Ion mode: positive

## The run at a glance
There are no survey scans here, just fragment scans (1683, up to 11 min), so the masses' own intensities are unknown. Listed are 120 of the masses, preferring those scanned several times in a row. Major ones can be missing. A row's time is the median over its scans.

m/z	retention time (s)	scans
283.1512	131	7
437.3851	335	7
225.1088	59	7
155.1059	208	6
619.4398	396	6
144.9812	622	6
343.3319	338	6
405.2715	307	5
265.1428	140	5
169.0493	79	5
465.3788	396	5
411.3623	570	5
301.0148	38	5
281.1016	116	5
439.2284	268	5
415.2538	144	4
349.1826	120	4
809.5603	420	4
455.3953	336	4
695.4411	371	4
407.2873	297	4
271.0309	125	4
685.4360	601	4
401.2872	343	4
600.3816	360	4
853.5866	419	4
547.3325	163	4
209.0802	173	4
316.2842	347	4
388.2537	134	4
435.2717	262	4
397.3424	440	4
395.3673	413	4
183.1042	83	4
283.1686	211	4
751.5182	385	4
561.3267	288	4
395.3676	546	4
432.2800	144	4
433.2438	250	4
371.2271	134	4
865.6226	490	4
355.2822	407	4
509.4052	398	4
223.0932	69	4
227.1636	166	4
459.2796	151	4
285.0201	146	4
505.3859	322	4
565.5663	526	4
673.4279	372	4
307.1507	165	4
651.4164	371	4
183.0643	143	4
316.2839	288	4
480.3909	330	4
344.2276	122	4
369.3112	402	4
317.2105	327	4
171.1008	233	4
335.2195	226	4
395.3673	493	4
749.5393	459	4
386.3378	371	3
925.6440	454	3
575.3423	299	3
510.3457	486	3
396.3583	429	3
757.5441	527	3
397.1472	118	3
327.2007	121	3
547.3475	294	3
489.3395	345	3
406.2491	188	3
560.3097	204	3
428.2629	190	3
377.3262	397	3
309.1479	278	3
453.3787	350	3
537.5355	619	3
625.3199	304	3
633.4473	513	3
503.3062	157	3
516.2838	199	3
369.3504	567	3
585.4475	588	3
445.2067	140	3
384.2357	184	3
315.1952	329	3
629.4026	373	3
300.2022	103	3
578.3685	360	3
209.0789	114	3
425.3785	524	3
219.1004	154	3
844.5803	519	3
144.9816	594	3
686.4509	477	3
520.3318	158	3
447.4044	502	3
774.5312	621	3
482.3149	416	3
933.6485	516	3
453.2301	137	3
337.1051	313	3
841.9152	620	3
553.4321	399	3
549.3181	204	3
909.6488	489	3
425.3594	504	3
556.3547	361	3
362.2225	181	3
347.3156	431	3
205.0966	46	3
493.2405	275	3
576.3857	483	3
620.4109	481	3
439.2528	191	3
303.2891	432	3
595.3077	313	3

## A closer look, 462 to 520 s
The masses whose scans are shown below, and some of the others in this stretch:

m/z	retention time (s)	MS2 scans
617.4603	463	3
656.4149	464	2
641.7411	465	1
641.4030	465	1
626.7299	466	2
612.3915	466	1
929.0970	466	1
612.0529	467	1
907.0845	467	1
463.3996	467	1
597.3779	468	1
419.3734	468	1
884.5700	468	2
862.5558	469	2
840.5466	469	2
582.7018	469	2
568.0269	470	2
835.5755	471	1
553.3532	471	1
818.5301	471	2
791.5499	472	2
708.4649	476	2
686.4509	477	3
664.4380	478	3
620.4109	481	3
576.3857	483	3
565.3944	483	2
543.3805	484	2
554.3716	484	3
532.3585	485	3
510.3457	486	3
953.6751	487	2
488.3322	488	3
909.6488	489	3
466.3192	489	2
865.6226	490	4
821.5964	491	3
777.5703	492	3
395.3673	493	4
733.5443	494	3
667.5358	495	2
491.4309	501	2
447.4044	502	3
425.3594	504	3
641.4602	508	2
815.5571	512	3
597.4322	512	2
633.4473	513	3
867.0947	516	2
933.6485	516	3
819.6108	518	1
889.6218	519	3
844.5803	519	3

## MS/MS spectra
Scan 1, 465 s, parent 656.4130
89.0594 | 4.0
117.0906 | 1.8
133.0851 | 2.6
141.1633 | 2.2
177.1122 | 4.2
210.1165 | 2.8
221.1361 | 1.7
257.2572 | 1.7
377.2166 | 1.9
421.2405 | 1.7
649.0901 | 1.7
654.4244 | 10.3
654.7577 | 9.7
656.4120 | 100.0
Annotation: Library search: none. Formula: undetermined. By mass alone: 141.1633 C10H21+, 133.0851 C6H13O3+, 117.0906 C6H13O2+, 89.0594 C4H9O2+.

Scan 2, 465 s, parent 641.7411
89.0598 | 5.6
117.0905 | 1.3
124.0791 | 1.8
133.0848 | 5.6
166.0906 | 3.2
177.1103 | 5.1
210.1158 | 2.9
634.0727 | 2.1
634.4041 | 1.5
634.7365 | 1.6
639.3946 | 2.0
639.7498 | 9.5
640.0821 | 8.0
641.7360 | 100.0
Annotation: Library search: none. Formula: undetermined. By mass alone: 117.0905 C6H13O2+, 89.0598 C4H9O2+.

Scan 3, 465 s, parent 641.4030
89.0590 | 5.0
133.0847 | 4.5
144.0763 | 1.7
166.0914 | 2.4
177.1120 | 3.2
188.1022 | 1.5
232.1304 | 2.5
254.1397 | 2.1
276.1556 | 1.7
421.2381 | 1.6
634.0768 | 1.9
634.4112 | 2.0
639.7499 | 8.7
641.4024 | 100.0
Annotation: Tentative composition C36H58NaO8+. A better scan would help confirm this.

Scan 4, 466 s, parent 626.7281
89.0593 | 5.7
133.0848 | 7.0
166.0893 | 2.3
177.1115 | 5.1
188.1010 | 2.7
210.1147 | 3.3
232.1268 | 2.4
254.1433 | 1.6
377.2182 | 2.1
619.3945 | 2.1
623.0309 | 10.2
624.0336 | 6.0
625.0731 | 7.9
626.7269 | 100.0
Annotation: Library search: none. Formula: undetermined. By mass alone: 89.0593 C4H9O2+.

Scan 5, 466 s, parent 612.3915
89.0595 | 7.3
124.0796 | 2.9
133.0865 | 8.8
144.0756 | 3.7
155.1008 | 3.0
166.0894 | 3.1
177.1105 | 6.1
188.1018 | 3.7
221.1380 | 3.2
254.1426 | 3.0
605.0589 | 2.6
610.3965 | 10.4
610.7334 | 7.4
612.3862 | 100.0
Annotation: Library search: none. Formula: undetermined. By mass alone: 144.0756 C5H10N3O2+, 89.0595 C4H9O2+.

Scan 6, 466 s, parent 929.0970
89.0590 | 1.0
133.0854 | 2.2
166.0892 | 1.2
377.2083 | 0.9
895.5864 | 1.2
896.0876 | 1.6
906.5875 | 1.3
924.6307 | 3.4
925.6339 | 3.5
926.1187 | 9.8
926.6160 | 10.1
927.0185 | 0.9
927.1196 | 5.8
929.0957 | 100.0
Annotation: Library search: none. Formula: undetermined. By mass alone: 133.0854 C6H13O3+, 89.0590 C4H9O2+.

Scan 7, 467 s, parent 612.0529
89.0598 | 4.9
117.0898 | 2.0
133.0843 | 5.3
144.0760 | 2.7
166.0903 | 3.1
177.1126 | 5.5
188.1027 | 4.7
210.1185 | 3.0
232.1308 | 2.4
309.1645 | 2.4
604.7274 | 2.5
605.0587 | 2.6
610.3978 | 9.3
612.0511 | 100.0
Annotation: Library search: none. Formula: undetermined. By mass alone: 144.0760 C5H10N3O2+, 89.0598 C4H9O2+.

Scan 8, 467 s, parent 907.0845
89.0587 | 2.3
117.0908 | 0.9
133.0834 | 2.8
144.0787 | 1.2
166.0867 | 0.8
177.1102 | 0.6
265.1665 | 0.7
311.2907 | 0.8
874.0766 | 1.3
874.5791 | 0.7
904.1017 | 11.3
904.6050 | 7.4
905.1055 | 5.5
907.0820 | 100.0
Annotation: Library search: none. Formula: undetermined. By mass alone: 117.0908 C6H13O2+, 89.0587 C4H9O2+.

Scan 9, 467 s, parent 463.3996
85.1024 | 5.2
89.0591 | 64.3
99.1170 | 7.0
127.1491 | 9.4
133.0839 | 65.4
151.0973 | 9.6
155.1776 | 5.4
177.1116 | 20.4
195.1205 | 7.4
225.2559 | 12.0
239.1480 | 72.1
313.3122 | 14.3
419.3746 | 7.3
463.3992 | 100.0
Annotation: Ion C26H55O6+, likely [M+H]+ of C26H54O6; structure open. A better scan would help confirm this.
Assigned peaks: m/z 463.3992 C26H55O6+ precursor; m/z 239.1480 C10H23O6+; m/z 225.2559 C16H33+; m/z 99.1170 C7H15+
Chance of each structure for C26H54O6 [M+H]+: 0.28 2-[2-[2-[2-(2-hexadecoxyethoxy)ethoxy]ethoxy]ethoxy]ethanol, CCCCCCCCCCCCCCCCOCCOCCOCCOCCOCCO; 0.03 CCCCCCCCCCOCCOCCOCCOCCOCCOCCCCCC; 0.69 not listed

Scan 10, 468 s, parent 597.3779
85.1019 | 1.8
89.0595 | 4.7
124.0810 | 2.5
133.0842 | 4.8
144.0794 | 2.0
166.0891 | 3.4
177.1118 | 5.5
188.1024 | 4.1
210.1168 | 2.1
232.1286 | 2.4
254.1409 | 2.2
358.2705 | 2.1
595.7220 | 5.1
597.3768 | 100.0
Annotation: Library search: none. Formula: undetermined. By mass alone: 144.0794 C10H10N+, 89.0595 C4H9O2+.

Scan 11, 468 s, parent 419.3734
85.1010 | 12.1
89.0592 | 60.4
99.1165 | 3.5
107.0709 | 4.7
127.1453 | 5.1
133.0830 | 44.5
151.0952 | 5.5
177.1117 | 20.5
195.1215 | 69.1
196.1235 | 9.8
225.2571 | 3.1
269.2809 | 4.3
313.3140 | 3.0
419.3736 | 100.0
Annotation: [M+H]+ of C24H50O5; probably 2-[2-[2-(2-hexadecoxyethoxy)ethoxy]ethoxy]ethanol, CCCCCCCCCCCCCCCCOCCOCCOCCOCCO or a near isomer. Class: Organooxygen compounds.
Assigned peaks: m/z 419.3736 C24H51O5+ precursor; m/z 225.2571 C16H33+; m/z 195.1215 C8H19O5+; m/z 151.0952 C6H15O4+; m/z 99.1165 C7H15+; m/z 85.1010 C6H13+

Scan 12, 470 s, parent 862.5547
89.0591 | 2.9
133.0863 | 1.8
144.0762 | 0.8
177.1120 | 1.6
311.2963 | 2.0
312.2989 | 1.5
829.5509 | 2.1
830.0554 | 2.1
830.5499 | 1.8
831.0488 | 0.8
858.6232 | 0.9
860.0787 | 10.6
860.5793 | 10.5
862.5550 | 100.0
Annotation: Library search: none. Formula: undetermined. By mass alone: 144.0762 C5H10N3O2+, 89.0591 C4H9O2+.

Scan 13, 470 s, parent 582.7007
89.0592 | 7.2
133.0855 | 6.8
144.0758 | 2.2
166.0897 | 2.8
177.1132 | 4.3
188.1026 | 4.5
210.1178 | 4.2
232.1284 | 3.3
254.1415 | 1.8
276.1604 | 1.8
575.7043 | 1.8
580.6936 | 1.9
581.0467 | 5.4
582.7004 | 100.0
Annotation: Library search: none. Formula: undetermined. By mass alone: 144.0758 C5H10N3O2+, 133.0855 C6H13O3+, 89.0592 C4H9O2+.

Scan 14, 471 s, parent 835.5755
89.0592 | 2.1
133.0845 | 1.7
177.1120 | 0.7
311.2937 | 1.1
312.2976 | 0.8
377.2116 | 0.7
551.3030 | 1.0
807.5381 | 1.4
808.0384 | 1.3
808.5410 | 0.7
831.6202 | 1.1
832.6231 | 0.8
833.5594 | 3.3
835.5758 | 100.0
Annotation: Tentative composition C42H84NaO14+. Another ion of the same compound would help confirm this.

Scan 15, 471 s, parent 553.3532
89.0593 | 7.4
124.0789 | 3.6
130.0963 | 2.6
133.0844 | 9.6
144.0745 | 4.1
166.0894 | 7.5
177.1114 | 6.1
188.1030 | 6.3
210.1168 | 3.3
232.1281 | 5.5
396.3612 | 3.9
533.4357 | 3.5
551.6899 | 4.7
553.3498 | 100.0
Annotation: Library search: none. Formula: undetermined. By mass alone: 130.0963 C5H12N3O+, 89.0593 C4H9O2+.

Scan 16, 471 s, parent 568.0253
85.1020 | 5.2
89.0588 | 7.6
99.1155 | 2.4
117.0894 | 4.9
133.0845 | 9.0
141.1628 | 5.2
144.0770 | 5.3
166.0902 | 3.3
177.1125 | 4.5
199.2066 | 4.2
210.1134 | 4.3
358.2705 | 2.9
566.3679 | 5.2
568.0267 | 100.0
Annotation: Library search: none. Formula: undetermined. By mass alone: 141.1628 C10H21+, 89.0588 C4H9O2+.

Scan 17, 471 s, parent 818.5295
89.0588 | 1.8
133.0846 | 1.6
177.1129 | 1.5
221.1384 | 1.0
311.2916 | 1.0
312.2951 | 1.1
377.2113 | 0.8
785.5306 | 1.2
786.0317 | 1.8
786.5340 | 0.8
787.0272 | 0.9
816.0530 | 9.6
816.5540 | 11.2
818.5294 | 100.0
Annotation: Tentative composition C46H77NO9P+. A better scan would help confirm this.

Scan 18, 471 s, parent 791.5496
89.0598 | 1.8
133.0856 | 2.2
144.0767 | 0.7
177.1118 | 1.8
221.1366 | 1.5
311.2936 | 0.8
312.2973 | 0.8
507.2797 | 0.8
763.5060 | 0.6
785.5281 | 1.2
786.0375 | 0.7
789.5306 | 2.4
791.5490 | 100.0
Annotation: Tentative composition C40H80NaO13+.
Assigned peaks: m/z 791.5490 C40H80NaO13+ precursor; m/z 311.2936 C20H39O2+; m/z 221.1366 C10H21O5+; m/z 177.1118 C8H17O4+; m/z 133.0856 C6H13O3+; m/z 89.0598 C4H9O2+

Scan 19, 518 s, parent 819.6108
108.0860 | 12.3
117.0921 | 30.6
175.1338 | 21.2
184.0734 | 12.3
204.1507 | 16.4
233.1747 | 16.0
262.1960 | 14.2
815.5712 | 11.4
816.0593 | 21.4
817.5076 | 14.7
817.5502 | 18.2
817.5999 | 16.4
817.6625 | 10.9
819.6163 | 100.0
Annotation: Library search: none. Formula: undetermined.

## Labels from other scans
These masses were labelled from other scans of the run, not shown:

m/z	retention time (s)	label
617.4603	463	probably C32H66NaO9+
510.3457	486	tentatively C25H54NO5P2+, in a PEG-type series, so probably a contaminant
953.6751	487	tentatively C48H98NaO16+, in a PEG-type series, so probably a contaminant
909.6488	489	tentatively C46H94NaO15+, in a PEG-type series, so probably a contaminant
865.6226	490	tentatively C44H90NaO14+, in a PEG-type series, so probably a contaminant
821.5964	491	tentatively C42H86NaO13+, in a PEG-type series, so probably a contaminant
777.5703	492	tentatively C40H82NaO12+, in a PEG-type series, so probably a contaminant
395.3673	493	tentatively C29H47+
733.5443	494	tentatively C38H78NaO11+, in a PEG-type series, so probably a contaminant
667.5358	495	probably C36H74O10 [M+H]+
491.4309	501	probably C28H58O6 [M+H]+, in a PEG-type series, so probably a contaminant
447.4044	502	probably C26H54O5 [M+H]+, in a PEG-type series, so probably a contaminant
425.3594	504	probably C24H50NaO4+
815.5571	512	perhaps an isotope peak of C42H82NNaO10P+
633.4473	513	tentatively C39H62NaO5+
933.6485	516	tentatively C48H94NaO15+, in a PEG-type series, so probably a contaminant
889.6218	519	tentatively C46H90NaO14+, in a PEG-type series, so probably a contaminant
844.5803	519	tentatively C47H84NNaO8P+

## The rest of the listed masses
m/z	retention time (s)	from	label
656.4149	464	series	likely a PEG-type polymer or detergent, one of a series 44.026 Da apart in neutral mass
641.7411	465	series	likely a PEG-type polymer or detergent, one of a series 44.026 Da apart in neutral mass
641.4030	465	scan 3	tentatively C36H58NaO8+, in a PEG-type series, so probably a contaminant
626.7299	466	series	likely a PEG-type polymer or detergent, one of a series 44.026 Da apart in neutral mass
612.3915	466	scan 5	unknown
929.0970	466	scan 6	unknown
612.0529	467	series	likely a PEG-type polymer or detergent, one of a series 44.026 Da apart in neutral mass
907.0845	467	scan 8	unknown
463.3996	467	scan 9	probably C26H54O6 [M+H]+, in a PEG-type series, so probably a contaminant
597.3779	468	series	likely a PEG-type polymer or detergent, one of a series 44.026 Da apart in neutral mass
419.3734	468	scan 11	likely 2-[2-[2-(2-hexadecoxyethoxy)ethoxy]ethoxy]ethanol or an isomer, C24H50O5 [M+H]+, usually a lab contaminant
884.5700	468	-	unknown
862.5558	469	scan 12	unknown
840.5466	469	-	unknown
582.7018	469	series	likely a PEG-type polymer or detergent, one of a series 44.026 Da apart in neutral mass
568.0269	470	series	likely a PEG-type polymer or detergent, one of a series 44.026 Da apart in neutral mass
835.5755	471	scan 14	tentatively C42H84NaO14+
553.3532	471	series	likely a PEG-type polymer or detergent, one of a series 44.026 Da apart in neutral mass
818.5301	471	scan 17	tentatively C46H77NO9P+
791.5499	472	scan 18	tentatively C40H80NaO13+
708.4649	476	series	likely a PEG-type polymer or detergent, one of a series 44.026 Da apart in neutral mass
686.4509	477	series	likely a PEG-type polymer or detergent, one of a series 44.026 Da apart in neutral mass
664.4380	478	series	likely a PEG-type polymer or detergent, one of a series 44.026 Da apart in neutral mass
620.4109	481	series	likely a PEG-type polymer or detergent, one of a series 44.026 Da apart in neutral mass
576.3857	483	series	likely a PEG-type polymer or detergent, one of a series 44.026 Da apart in neutral mass
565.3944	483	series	likely a PEG-type polymer or detergent, one of a series 44.026 Da apart in neutral mass
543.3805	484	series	likely a PEG-type polymer or detergent, one of a series 44.026 Da apart in neutral mass
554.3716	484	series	likely a PEG-type polymer or detergent, one of a series 44.026 Da apart in neutral mass
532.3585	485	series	likely a PEG-type polymer or detergent, one of a series 44.026 Da apart in neutral mass
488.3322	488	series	likely a PEG-type polymer or detergent, one of a series 44.026 Da apart in neutral mass
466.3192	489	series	likely a PEG-type polymer or detergent, one of a series 44.026 Da apart in neutral mass
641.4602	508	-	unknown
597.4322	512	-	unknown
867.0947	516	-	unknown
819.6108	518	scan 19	unknown